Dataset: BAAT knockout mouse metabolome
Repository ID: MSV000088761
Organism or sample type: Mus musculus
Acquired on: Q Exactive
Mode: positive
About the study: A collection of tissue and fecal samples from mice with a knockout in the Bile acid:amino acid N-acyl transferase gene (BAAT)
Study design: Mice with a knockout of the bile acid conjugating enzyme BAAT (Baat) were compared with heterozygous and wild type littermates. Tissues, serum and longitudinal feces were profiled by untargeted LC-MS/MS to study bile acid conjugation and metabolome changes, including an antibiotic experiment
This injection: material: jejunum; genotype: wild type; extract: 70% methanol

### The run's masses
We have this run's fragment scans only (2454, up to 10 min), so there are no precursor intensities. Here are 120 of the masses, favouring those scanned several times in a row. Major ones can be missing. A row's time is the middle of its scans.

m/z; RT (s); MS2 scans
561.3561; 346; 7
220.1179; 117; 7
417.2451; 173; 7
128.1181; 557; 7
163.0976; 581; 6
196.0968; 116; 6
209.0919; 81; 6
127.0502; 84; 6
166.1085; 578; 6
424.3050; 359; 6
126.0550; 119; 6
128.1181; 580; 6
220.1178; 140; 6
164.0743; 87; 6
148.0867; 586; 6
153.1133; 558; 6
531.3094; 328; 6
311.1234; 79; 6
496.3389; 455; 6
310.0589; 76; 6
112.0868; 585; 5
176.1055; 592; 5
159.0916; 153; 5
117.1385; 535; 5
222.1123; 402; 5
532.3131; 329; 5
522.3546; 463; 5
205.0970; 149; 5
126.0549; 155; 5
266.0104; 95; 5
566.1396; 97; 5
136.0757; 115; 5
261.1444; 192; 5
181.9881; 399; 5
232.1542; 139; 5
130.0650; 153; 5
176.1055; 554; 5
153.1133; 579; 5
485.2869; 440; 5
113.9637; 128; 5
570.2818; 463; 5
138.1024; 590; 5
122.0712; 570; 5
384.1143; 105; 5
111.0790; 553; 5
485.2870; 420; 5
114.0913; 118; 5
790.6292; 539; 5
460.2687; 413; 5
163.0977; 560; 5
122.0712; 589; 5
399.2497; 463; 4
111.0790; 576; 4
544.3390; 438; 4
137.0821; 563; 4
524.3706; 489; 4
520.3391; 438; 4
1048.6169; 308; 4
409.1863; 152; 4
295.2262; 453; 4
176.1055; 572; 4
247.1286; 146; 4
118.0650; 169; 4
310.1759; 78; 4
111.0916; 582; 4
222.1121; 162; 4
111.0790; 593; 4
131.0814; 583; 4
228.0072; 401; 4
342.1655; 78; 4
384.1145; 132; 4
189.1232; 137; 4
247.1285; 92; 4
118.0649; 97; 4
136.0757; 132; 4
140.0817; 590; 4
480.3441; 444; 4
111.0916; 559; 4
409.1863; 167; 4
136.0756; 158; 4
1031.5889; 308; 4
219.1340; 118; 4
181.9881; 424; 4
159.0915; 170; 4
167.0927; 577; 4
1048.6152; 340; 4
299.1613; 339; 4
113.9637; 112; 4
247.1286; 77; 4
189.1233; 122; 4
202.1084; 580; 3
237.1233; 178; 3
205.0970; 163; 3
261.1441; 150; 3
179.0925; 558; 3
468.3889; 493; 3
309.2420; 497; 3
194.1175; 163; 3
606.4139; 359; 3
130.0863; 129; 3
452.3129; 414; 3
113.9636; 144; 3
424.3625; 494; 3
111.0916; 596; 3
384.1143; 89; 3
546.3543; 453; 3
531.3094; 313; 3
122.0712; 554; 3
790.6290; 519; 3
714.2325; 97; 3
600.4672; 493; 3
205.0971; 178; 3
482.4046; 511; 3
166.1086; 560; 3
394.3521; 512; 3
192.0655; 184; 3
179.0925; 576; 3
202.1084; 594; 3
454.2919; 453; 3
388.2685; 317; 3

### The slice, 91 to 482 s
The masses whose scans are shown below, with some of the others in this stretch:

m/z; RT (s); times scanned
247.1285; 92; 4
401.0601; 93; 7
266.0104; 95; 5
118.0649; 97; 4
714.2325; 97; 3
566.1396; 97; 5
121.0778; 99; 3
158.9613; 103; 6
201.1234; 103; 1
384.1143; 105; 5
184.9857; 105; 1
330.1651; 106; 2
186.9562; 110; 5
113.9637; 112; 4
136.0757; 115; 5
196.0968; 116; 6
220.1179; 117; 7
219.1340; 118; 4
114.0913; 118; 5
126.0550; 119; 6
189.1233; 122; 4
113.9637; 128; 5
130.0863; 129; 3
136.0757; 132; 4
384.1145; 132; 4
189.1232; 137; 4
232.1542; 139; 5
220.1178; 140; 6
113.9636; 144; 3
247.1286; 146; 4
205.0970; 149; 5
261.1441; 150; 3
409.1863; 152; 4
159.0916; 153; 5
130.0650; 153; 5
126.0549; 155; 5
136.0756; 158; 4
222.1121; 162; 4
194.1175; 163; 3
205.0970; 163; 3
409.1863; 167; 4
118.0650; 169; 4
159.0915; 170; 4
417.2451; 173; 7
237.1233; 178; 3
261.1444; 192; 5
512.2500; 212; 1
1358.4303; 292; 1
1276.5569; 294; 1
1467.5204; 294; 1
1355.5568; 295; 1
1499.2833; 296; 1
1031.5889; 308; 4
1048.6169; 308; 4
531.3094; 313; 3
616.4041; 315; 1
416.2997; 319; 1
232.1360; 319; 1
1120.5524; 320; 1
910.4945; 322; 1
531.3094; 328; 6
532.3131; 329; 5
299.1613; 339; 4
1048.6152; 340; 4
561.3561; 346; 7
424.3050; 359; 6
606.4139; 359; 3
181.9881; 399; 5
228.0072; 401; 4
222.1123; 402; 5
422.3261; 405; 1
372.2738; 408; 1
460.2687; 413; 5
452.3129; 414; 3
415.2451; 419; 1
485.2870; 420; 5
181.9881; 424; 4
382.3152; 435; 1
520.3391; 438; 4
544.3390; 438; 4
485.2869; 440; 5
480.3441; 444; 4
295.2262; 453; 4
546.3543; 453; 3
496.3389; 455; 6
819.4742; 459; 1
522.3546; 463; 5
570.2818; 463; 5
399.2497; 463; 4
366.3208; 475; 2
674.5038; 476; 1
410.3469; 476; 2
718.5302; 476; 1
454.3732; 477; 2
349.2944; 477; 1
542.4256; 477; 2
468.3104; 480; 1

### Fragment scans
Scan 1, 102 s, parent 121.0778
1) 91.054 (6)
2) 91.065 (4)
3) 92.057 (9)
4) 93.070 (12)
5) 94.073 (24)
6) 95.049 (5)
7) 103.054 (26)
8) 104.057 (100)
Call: Small ions: 93.070 C7H9+, 91.054 C7H7+.

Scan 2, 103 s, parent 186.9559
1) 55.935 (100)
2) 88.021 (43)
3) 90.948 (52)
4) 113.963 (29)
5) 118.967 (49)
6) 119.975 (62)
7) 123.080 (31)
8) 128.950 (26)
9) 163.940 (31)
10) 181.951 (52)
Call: Likely inorganic or metal-containing ion. Confidence 0.80.

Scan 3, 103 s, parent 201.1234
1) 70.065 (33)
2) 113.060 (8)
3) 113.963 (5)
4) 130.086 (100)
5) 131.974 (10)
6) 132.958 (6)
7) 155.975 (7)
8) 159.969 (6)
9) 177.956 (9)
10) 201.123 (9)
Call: Tentative composition C9H17N2O3+. Confidence 0.59.
Peak formulas, by exact mass:
- 70.065 C4H8N+
- 113.060 C6H9O2+ (loss of C3H8N2O)
- 130.086 C6H12NO2+ (loss of C3H5NO)
- 201.123 C9H17N2O3+ precursor

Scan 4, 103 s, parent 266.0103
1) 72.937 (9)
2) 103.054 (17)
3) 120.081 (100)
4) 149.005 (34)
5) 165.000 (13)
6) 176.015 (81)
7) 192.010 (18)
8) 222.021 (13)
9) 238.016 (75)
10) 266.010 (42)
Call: Reads as iron adduct ion (FeC10H12NO4+). Confidence 0.74.

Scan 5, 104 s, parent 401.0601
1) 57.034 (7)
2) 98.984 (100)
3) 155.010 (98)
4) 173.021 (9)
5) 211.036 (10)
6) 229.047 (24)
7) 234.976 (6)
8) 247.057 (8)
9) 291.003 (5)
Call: Tentatively bis(glycerophospho)glycerol, O=P(O)(OCC(O)CO)OCC(O)COP(=O)(O)OCC(O)CO (C9H22O13P2, [M+H]+). Confidence 0.63.
Structure candidates for C9H22O13P2 [M+H]+, most likely first:
- bis(glycerophospho)glycerol, O=P(O)(OCC(O)CO)OCC(O)COP(=O)(O)OCC(O)CO (63%)
- O=P(O)(OCC(O)CO)OP(=O)(OCC(O)CO)OCC(O)CO (8%)
- something else (29%)
Peak formulas, by exact mass:
- 57.034 C3H5O+
- 98.984 H4O4P+
- 155.010 C3H8O5P+
- 173.021 C3H10O6P+
- 211.036 C6H12O6P+
- 229.047 C6H14O7P+
- 234.976 C3H9O8P2+
- 247.057 C6H16O8P+
- 291.003 C6H13O9P2+

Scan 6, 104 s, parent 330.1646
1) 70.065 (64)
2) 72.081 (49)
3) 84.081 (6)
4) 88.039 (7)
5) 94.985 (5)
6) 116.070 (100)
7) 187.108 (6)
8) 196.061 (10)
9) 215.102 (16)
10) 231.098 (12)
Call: Likely Val-Asp-Pro, CC(C)C(N)C(=O)NC(CC(=O)O)C(=O)N1CCCC1C(=O)O or a close isomer (C14H23N3O6, [M+H]+). Confidence 0.78.
Peak formulas, by exact mass:
- 70.065 C4H8N+
- 72.081 C4H10N+
- 84.081 C5H10N+
- 88.039 C3H6NO2+
- 116.070 C5H10NO2+
- 187.108 C8H15N2O3+
- 196.061 C9H10NO4+
- 215.102 C9H15N2O4+
- 231.098 C9H15N2O5+ (loss of C5H9NO)

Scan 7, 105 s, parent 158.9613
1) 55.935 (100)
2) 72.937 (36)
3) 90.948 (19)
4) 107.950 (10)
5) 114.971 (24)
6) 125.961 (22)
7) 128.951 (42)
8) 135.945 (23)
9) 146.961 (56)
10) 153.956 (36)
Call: Likely inorganic or metal-containing ion. Confidence 0.80.

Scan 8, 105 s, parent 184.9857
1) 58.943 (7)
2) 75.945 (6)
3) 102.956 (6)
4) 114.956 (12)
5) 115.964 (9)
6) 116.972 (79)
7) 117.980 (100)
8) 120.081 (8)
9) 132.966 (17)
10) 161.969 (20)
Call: Likely inorganic or metal-containing ion. Confidence 0.80.

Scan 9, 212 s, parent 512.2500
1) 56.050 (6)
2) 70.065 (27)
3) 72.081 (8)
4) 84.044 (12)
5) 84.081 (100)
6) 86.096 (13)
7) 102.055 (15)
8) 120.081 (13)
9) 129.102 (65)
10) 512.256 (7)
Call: Small ions: 129.102 C6H13N2O+, 120.081 C8H10N+, 102.055 C4H8NO2+, 86.096 C5H12N+, 84.081 C5H10N+, 84.044 C4H6NO+, 72.081 C4H10N+, 70.065 C4H8N+, 56.050 C3H6N+. Often a marker: 84.081 (lysine or pipecolate immonium), 70.065 (proline immonium); isomers are possible. Formula candidates: C26H34N5O6+, score 0.11.

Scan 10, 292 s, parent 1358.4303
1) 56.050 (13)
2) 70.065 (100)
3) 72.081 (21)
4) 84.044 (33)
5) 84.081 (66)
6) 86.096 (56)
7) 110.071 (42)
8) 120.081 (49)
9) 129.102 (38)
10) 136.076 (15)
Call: Small ions: 136.076 C8H10NO+, 120.081 C8H10N+, 110.071 C5H8N3+, 86.096 C5H12N+, 84.081 C5H10N+, 84.044 C4H6NO+, 72.081 C4H10N+, 70.065 C4H8N+, 56.050 C3H6N+. Often a marker: 120.081 (phenylalanine immonium), 110.071 (histidine immonium), 86.096 (leucine or isoleucine immonium); isomers are possible.

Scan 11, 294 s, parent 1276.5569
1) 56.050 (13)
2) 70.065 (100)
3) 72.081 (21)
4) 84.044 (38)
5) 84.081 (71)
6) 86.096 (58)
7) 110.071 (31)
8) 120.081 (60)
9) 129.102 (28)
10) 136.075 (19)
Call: Small ions: 136.075 C8H10NO+, 129.102 C6H13N2O+, 120.081 C8H10N+, 110.071 C5H8N3+, 86.096 C5H12N+, 84.081 C5H10N+, 84.044 C4H6NO+, 72.081 C4H10N+, 70.065 C4H8N+, 56.050 C3H6N+. Often a marker: 136.075 (tyrosine immonium), 120.081 (phenylalanine immonium), 110.071 (histidine immonium); isomers are possible.

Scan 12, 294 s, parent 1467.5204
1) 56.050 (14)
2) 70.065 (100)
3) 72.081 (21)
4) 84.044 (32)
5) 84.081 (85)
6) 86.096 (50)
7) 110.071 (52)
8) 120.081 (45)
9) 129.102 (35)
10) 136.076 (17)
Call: Small ions: 136.076 C8H10NO+, 129.102 C6H13N2O+, 120.081 C8H10N+, 110.071 C5H8N3+, 86.096 C5H12N+, 84.081 C5H10N+, 84.044 C4H6NO+, 72.081 C4H10N+, 70.065 C4H8N+, 56.050 C3H6N+. Often a marker: 136.076 (tyrosine immonium), 120.081 (phenylalanine immonium), 110.071 (histidine immonium); isomers are possible.

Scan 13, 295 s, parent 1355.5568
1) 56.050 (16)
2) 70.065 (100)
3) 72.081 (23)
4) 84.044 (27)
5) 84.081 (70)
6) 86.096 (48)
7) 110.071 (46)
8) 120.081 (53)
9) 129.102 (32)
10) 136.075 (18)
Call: Small ions: 136.075 C8H10NO+, 129.102 C6H13N2O+, 120.081 C8H10N+, 110.071 C5H8N3+, 86.096 C5H12N+, 84.081 C5H10N+, 84.044 C4H6NO+, 72.081 C4H10N+, 70.065 C4H8N+, 56.050 C3H6N+. Often a marker: 136.075 (tyrosine immonium), 120.081 (phenylalanine immonium), 110.071 (histidine immonium); isomers are possible.

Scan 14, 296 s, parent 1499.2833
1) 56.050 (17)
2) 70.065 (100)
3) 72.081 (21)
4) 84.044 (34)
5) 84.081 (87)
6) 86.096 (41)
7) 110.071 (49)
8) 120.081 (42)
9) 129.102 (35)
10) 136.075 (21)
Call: Small ions: 136.075 C8H10NO+, 129.102 C6H13N2O+, 120.081 C8H10N+, 110.071 C5H8N3+, 86.096 C5H12N+, 84.081 C5H10N+, 84.044 C4H6NO+, 72.081 C4H10N+, 70.065 C4H8N+, 56.050 C3H6N+. Often a marker: 136.075 (tyrosine immonium), 120.081 (phenylalanine immonium), 110.071 (histidine immonium); isomers are possible.

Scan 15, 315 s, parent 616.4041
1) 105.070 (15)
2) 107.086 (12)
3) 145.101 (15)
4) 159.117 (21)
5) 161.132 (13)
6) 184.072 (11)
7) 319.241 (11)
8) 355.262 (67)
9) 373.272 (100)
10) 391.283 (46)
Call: Small ions: 161.132 C12H17+, 159.117 C12H15+, 145.101 C11H13+, 107.086 C8H11+, 105.070 C8H9+.

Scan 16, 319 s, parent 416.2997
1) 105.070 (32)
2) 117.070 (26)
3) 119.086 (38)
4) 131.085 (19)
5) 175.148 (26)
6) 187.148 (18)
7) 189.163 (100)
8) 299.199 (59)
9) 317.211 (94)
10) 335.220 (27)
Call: Tentative composition C22H42NO6+. This scan alone may not settle the call. Confidence 0.80.
Peak formulas, by exact mass:
- 105.070 C8H9+
- 117.070 C9H9+
- 119.086 C9H11+
- 131.085 C10H11+
- 175.148 C13H19+
- 187.148 C14H19+
- 189.163 C14H21+
- 317.211 C20H29O3+
- 335.220 C20H31O4+

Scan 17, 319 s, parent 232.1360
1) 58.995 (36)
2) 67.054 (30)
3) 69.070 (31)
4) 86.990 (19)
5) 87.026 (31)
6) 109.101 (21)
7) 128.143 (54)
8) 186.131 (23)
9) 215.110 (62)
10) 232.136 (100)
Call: Likely 2-heptyl-1,3-thiazolidine-4-carboxylic acid, CCCCCCCC1NC(C(=O)O)CS1 (C11H21NO2S, [M+H]+). Confidence 0.70. Likely class: Carboxylic acids and derivatives.
Structure candidates for C11H21NO2S [M+H]+, most likely first:
- 2-heptyl-1,3-thiazolidine-4-carboxylic acid, CCCCCCCC1NC(C(=O)O)CS1 (70%)
- 2-heptan-3-yl-1,3-thiazolidine-4-carboxylic acid, CCCCC(CC)C1NC(C(=O)O)CS1 (3%)
- something else (27%)
Peak formulas, by exact mass:
- 58.995 C2H3S+
- 67.054 C5H7+
- 69.070 C5H9+
- 86.990 C3H3OS+
- 87.026 C4H7S+
- 109.101 C8H13+
- 128.143 C8H18N+
- 186.131 C10H20NS+ (loss of CH2O2)
- 215.110 C11H19O2S+ (loss of NH3)
- 232.136 C11H22NO2S+ precursor

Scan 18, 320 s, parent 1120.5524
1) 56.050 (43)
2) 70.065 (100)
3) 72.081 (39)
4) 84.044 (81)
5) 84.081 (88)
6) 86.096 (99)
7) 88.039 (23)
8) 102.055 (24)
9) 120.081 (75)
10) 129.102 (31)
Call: Small ions: 129.102 C6H13N2O+, 120.081 C8H10N+, 102.055 C4H8NO2+, 88.039 C3H6NO2+, 86.096 C5H12N+, 84.081 C5H10N+, 84.044 C4H6NO+, 72.081 C4H10N+, 70.065 C4H8N+, 56.050 C3H6N+. Often a marker: 120.081 (phenylalanine immonium), 86.096 (leucine or isoleucine immonium), 84.081 (lysine or pipecolate immonium); isomers are possible.

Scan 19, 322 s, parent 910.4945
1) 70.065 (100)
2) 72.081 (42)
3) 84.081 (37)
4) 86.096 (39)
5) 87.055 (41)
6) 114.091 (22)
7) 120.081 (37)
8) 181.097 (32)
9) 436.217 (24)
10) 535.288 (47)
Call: Small ions: 120.081 C8H10N+, 114.091 C6H12NO+, 87.055 C3H7N2O+, 86.096 C5H12N+, 84.081 C5H10N+, 72.081 C4H10N+, 70.065 C4H8N+. Often a marker: 120.081 (phenylalanine immonium), 86.096 (leucine or isoleucine immonium), 84.081 (lysine or pipecolate immonium); isomers are possible.

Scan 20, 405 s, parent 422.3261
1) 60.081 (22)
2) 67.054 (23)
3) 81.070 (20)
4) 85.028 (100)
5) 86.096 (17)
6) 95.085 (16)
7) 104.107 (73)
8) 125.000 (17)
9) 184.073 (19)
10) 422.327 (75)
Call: The ion is C25H44NO4+. Confidence 0.95. Likely class: Fatty Acyls.
Peak formulas, by exact mass:
- 60.081 C3H10N+
- 67.054 C5H7+
- 81.070 C6H9+
- 85.028 C4H5O2+
- 86.096 C5H12N+
- 95.085 C7H11+
- 104.107 C5H14NO+
- 422.327 C25H44NO4+ precursor

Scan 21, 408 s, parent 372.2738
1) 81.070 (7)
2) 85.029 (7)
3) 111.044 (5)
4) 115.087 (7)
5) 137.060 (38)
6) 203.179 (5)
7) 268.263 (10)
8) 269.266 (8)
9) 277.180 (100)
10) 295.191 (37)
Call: Tentative composition C20H38NO5+. Confidence 0.62.
Peak formulas, by exact mass:
- 81.070 C6H9+
- 85.029 C4H5O2+
- 111.044 C6H7O2+
- 137.060 C8H9O2+
- 203.179 C15H23+
- 268.263 C17H34NO+
- 277.180 C17H25O3+
- 295.191 C17H27O4+

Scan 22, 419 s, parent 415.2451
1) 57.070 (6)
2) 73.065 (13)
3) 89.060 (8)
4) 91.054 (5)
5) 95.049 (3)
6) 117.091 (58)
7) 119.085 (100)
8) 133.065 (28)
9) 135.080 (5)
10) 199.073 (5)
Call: Formula candidates: C18H40O8P+, score 0.60; C23H36NaO5+, score 0.10. If right, neutral C18H39O8P, [M+H]+. Assuming C18H40O8P+: fragments: 199.073 C6H16O5P+, 135.080 C9H11O+, 133.065 C9H9O+, 119.085 C9H11+, 117.091 C6H13O2+, 91.054 C7H7+, 89.060 C4H9O2+, 73.065 C4H9O+, 57.070 C4H9+.

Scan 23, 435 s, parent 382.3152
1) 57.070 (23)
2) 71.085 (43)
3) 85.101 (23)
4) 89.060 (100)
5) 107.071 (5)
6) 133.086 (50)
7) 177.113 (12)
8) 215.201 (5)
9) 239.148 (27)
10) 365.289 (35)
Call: [M+NH4]+ of C19H40O6; a weak lead is 3,6,9,12,15-Pentaoxatetracosan-1-ol, CCCCCCCCCOCCOCCOCCOCCOCCO or something close to it. Confidence 0.51.
Structure candidates for C19H40O6 [M+NH4]+, most likely first:
- 3,6,9,12,15-Pentaoxatetracosan-1-ol, CCCCCCCCCOCCOCCOCCOCCOCCO (37%)
- CCC(C)CCCCCOCCOCCOCCOCCOCCO (7%)
- CCCCCCC(C)COCCOCCOCCOCCOCCO (7%)
- CCCC(C)CCCCOCCOCCOCCOCCOCCO (5%)
- CCCCCC(C)CCOCCOCCOCCOCCOCCO (5%)
- something else (39%)
Peak formulas, by exact mass:
- 57.070 C4H9+
- 71.085 C5H11+
- 85.101 C6H13+
- 89.060 C4H9O2+
- 107.071 C4H11O3+
- 133.086 C6H13O3+
- 239.148 C10H23O6+
- 365.289 C19H41O6+ (loss of NH3)

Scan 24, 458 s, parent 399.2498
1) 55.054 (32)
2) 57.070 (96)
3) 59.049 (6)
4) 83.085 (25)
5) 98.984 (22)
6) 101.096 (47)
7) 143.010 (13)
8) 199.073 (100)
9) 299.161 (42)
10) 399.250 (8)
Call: C18H39O7P, seen as [M+H]+; assigned to Tri(butoxyethyl)phosphate, CCCCOCCOP(=O)(OCCOCCCC)OCCOCCCC. Confidence 0.97. Likely class: Organic phosphoric acids and derivatives.
Structure candidates for C18H39O7P [M+H]+, most likely first:
- Tri(butoxyethyl)phosphate, CCCCOCCOP(=O)(OCCOCCCC)OCCOCCCC (97%)
- something else (3%)
Peak formulas, by exact mass:
- 55.054 C4H7+
- 57.070 C4H9+ (piece *CCCC)
- 59.049 C3H7O+
- 83.085 C6H11+
- 98.984 H4O4P+
- 101.096 C6H13O+ (piece *CCOCCCC)
- 143.010 C2H8O5P+
- 199.073 C6H16O5P+
- 299.161 C12H28O6P+ (piece *OP(=O)(OCCOCCCC)OCCOCCCC)
- 399.250 C18H40O7P+ precursor

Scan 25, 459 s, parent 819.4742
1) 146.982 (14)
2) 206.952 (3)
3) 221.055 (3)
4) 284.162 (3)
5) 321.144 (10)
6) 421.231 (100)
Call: Appears at about the same time as scan 24, and together they fit one molecule, C18H39O7P, as [M+H]+ there and [2M+Na]+ here. So this ion is probably C36H78NaO14P2+.
Peak formulas, by exact mass:
- 321.144 C12H27NaO6P+
- 421.231 C18H39NaO7P+

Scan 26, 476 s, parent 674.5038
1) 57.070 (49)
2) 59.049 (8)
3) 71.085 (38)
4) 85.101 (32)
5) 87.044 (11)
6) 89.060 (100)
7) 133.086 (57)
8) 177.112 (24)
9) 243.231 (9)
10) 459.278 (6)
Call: [M+NH4]+ of C33H68O12; a weak lead is CCCCCCCCCCCOCCOCCOCCOCCOCCOCCOCCOCCOCCOCCOCCO or something close to it. Confidence 0.64.
Peak formulas, by exact mass:
- 57.070 C4H9+
- 59.049 C3H7O+
- 71.085 C5H11+
- 85.101 C6H13+
- 87.044 C4H7O2+
- 89.060 C4H9O2+
- 133.086 C6H13O3+
- 177.112 C8H17O4+
- 243.231 C15H31O2+
- 459.278 C20H43O11+

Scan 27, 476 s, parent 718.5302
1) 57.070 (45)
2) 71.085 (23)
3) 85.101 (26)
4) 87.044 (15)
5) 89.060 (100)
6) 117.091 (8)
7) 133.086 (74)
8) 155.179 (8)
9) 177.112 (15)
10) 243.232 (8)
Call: Ion C35H76NO13+, likely [M+NH4]+ of C35H72O13; structure open. Confidence 0.98.
Structure candidates for C35H72O13 [M+NH4]+, most likely first:
- CCCCCCCCCCCOCCOCCOCCOCCOCCOCCOCCOCCOCCOCCOCCOCCO (48%)
- something else (52%)
Peak formulas, by exact mass:
- 57.070 C4H9+
- 71.085 C5H11+
- 85.101 C6H13+
- 87.044 C4H7O2+
- 89.060 C4H9O2+
- 117.091 C6H13O2+
- 133.086 C6H13O3+
- 155.179 C11H23+
- 177.112 C8H17O4+
- 243.232 C15H31O2+

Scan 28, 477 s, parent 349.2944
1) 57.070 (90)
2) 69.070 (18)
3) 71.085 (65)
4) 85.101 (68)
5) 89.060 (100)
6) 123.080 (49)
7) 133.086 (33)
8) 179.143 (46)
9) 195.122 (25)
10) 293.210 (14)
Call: Ion C19H41O5+, likely [M+H]+ of C19H40O5; structure open. Confidence 0.99.
Structure candidates for C19H40O5 [M+H]+, most likely first:
- 2-[2-[2-(2-undecoxyethoxy)ethoxy]ethoxy]ethanol, CCCCCCCCCCCOCCOCCOCCOCCO (50%)
- 2-[2-[2-[2-(3-methyldecoxy)ethoxy]ethoxy]ethoxy]ethanol, CCCCCCCC(C)CCOCCOCCOCCOCCO (9%)
- 2-[2-[2-[2-(8-methyldecoxy)ethoxy]ethoxy]ethoxy]ethanol, CCC(C)CCCCCCCOCCOCCOCCOCCO (6%)
- 2-[2-[2-[2-(9-methyldecoxy)ethoxy]ethoxy]ethoxy]ethanol, CC(C)CCCCCCCCOCCOCCOCCOCCO (6%)
- 2-[2-[2-[2-(4-methyldecoxy)ethoxy]ethoxy]ethoxy]ethanol, CCCCCCC(C)CCCOCCOCCOCCOCCO (4%)
- something else (25%)
Peak formulas, by exact mass:
- 57.070 C4H9+
- 69.070 C5H9+
- 71.085 C5H11+
- 85.101 C6H13+
- 123.080 C8H11O+
- 179.143 C12H19O+
- 195.122 C8H19O5+

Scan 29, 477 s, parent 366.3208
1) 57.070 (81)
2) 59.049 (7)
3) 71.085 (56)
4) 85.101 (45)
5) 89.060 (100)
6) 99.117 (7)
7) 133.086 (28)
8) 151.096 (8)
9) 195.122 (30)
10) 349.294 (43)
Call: Appears at about the same time as scan 28, and the two masses fit one molecule, C19H40O5, as [M+H]+ there and [M+NH4]+ here. That would make the ion C19H44NO5+.
Structure candidates for C19H40O5 [M+NH4]+, most likely first:
- 2-[2-[2-(2-undecoxyethoxy)ethoxy]ethoxy]ethanol, CCCCCCCCCCCOCCOCCOCCOCCO (50%)
- 2-[2-[2-[2-(9-methyldecoxy)ethoxy]ethoxy]ethoxy]ethanol, CC(C)CCCCCCCCOCCOCCOCCOCCO (4%)
- something else (46%)
Peak formulas, by exact mass:
- 57.070 C4H9+
- 59.049 C3H7O+
- 71.085 C5H11+
- 85.101 C6H13+
- 99.117 C7H15+
- 151.096 C6H15O4+
- 195.122 C8H19O5+
- 349.294 C19H41O5+ (loss of NH3)

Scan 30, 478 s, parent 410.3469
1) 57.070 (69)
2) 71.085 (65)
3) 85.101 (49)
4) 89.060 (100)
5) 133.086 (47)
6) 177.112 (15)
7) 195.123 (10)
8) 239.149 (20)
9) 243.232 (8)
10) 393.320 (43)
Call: Ion C21H48NO6+, likely [M+NH4]+ of C21H44O6; structure open. Confidence 0.96. Likely class: Organooxygen compounds.
Structure candidates for C21H44O6 [M+NH4]+, most likely first:
- CCCCCCCCCCOCCCOCCOCCOCCOCCO (in silico) (6%)
- CCCCCCCCCCOCC(C)OCCOCCOCCOCCO (in silico) (5%)
- something else (89%)
Peak formulas, by exact mass:
- 57.070 C4H9+
- 71.085 C5H11+
- 85.101 C6H13+
- 195.123 C8H19O5+
- 239.149 C10H23O6+
- 393.320 C21H45O6+ (loss of NH3)

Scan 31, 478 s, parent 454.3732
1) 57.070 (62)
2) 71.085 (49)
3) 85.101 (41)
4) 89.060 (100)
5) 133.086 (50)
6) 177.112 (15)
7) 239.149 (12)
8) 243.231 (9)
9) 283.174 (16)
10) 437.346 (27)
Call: [M+NH4]+ of C23H48O7; a weak lead is CCCCCCCCCCCOCCOCCOCCOCCOCCOCCO or something close to it. Confidence 0.66.
Peak formulas, by exact mass:
- 57.070 C4H9+
- 71.085 C5H11+
- 85.101 C6H13+
- 89.060 C4H9O2+
- 133.086 C6H13O3+
- 177.112 C8H17O4+
- 239.149 C10H23O6+
- 243.231 C15H31O2+
- 283.174 C12H27O7+
- 437.346 C23H49O7+ (loss of NH3)

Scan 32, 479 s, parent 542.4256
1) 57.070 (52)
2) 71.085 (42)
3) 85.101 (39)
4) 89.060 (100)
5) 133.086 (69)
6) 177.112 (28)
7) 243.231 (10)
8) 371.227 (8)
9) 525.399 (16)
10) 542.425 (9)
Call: [M+NH4]+ of C27H56O9; a weak lead is CCCCCCCCCCCOCCOCCOCCOCCOCCOCCOCCOCCO or something close to it. Confidence 0.60. Likely class: Organooxygen compounds.
Peak formulas, by exact mass:
- 57.070 C4H9+
- 71.085 C5H11+
- 85.101 C6H13+
- 89.060 C4H9O2+
- 133.086 C6H13O3+
- 177.112 C8H17O4+
- 243.231 C15H31O2+
- 371.227 C16H35O9+
- 525.399 C27H57O9+ (loss of NH3)
- 542.425 C27H60NO9+ precursor

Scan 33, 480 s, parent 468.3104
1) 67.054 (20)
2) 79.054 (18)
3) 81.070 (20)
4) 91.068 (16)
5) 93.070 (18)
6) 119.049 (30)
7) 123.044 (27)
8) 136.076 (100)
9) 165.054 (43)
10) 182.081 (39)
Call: Tentative: FA 20:4 amide of tyrosine (C29H41NO4, [M+H]+). The chain is known only by its carbons and double bonds.
Peak formulas, by exact mass:
- 67.054 C5H7+
- 79.054 C6H7+
- 81.070 C6H9+
- 93.070 C7H9+
- 119.049 C8H7O+
- 123.044 C7H7O2+
- 136.076 C8H10NO+
- 165.054 C9H9O3+
- 182.081 C9H12NO3+

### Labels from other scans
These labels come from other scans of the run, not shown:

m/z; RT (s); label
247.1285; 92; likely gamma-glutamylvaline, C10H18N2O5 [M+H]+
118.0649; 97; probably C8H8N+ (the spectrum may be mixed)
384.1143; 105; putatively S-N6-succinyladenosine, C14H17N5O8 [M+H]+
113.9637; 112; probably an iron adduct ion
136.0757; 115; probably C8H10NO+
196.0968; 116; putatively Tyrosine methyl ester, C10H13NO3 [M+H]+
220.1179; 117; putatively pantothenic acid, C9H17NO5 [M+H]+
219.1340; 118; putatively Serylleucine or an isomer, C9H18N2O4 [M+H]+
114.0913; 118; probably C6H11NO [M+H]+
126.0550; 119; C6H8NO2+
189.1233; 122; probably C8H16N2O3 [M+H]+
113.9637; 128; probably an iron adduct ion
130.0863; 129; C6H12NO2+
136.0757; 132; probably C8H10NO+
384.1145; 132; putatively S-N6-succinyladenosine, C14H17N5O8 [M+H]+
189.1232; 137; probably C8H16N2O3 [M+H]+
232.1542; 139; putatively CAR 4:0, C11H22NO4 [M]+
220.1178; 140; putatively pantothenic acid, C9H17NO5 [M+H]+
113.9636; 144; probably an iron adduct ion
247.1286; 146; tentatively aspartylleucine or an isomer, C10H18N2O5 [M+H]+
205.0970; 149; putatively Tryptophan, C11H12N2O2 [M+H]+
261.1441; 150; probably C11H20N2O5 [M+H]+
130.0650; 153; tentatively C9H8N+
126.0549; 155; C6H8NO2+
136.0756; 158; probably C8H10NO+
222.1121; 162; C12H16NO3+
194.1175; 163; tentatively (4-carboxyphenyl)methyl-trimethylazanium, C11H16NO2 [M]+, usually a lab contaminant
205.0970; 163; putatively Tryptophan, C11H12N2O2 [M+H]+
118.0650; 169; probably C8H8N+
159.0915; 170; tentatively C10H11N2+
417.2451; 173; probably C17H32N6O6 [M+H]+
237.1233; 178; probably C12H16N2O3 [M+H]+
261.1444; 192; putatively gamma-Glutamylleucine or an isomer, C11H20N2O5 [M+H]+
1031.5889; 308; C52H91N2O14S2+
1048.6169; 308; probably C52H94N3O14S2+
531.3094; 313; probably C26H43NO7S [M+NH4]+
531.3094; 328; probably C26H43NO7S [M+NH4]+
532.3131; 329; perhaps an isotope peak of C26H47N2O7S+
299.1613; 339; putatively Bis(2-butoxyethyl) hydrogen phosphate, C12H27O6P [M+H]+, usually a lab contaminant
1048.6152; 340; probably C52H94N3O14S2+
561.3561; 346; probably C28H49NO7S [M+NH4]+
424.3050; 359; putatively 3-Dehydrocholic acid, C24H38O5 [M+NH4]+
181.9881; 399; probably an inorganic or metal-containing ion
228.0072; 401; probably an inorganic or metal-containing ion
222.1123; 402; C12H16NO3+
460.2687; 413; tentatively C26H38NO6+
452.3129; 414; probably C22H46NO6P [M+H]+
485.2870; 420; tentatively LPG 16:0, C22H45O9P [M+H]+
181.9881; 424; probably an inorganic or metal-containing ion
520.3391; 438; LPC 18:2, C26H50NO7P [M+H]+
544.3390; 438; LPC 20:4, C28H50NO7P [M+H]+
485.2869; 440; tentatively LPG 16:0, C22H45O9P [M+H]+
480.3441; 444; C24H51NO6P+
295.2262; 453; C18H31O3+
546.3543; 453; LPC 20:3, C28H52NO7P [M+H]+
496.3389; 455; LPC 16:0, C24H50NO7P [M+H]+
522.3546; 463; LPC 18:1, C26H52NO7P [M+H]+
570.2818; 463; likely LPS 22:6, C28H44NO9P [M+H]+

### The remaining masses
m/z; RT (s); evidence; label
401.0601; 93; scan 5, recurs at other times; tentatively bis(glycerophospho)glycerol, C9H22O13P2 [M+H]+ (perhaps background, or a peak's tail)
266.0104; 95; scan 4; probably an iron adduct ion
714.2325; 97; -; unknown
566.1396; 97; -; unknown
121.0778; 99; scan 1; unknown
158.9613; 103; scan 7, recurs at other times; probably an inorganic or metal-containing ion (perhaps background, or a peak's tail)
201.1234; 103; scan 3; tentatively C9H17N2O3+
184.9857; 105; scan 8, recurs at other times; probably an inorganic or metal-containing ion (perhaps background, or a peak's tail)
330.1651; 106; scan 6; likely Val-Asp-Pro or an isomer, C14H23N3O6 [M+H]+
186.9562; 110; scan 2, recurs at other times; probably an inorganic or metal-containing ion (perhaps background, or a peak's tail)
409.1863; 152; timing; probably [2M+H]+ of the molecule that gives 205.0970 (putatively Tryptophan)
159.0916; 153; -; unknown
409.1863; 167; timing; probably [2M+H]+ of the molecule that gives 205.0970 (putatively Tryptophan)
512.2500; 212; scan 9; unknown
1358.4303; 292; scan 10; unknown
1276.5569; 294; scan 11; unknown
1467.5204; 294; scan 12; unknown
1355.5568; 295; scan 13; unknown
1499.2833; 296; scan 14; unknown
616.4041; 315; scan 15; unknown
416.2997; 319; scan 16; tentatively C22H42NO6+
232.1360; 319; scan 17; likely 2-heptyl-1,3-thiazolidine-4-carboxylic acid, C11H21NO2S [M+H]+
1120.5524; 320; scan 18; unknown
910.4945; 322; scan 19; unknown
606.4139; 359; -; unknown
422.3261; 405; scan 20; C25H44NO4+
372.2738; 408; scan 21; tentatively C20H38NO5+
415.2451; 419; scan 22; unknown
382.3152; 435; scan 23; tentatively 3,6,9,12,15-Pentaoxatetracosan-1-ol or an isomer, C19H40O6 [M+NH4]+, usually a lab contaminant
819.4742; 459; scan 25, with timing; probably [2M+Na]+ of the molecule that gives 399.2497 (Tri(butoxyethyl)phosphate), usually a lab contaminant
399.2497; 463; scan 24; Tri(butoxyethyl)phosphate, C18H39O7P [M+H]+, usually a lab contaminant
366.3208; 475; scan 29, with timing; probably [M+NH4]+ of the molecule that gives 349.2944 (C19H40O5)
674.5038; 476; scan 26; tentatively CCCCCCCCCCCOCCOCCOCCOCCOCCOCCOCCOCCOCCOCCOCCO or an isomer, C33H68O12 [M+NH4]+, usually a lab contaminant
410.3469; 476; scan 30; probably C21H44O6 [M+NH4]+, in a PEG-type series, so probably a contaminant
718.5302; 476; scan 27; probably C35H72O13 [M+NH4]+, in a PEG-type series, so probably a contaminant
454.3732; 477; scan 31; tentatively CCCCCCCCCCCOCCOCCOCCOCCOCCOCCO or an isomer, C23H48O7 [M+NH4]+, usually a lab contaminant
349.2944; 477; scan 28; probably C19H40O5 [M+H]+
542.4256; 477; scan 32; tentatively CCCCCCCCCCCOCCOCCOCCOCCOCCOCCOCCOCCO or an isomer, C27H56O9 [M+NH4]+, usually a lab contaminant
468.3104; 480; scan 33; tentatively FA 20:4 amide of tyrosine or an isomer, C29H41NO4 [M+H]+

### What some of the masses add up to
- At 149 s, 2 masses probably come from one molecule, putatively Tryptophan (C11H12N2O2): 205.0970 [M+H]+ and 409.1863 [2M+H]+.
- At 163 s, 2 masses probably come from one molecule, putatively Tryptophan (C11H12N2O2): 205.0970 [M+H]+ and 409.1863 [2M+H]+.
- At 463 s, 2 masses probably come from one molecule, Tri(butoxyethyl)phosphate (C18H39O7P), usually a lab contaminant: 399.2497 [M+H]+ and 819.4742 [2M+Na]+.
- At 477 s, 2 masses probably come from one molecule, C19H40O5: 349.2944 [M+H]+ and 366.3208 [M+NH4]+.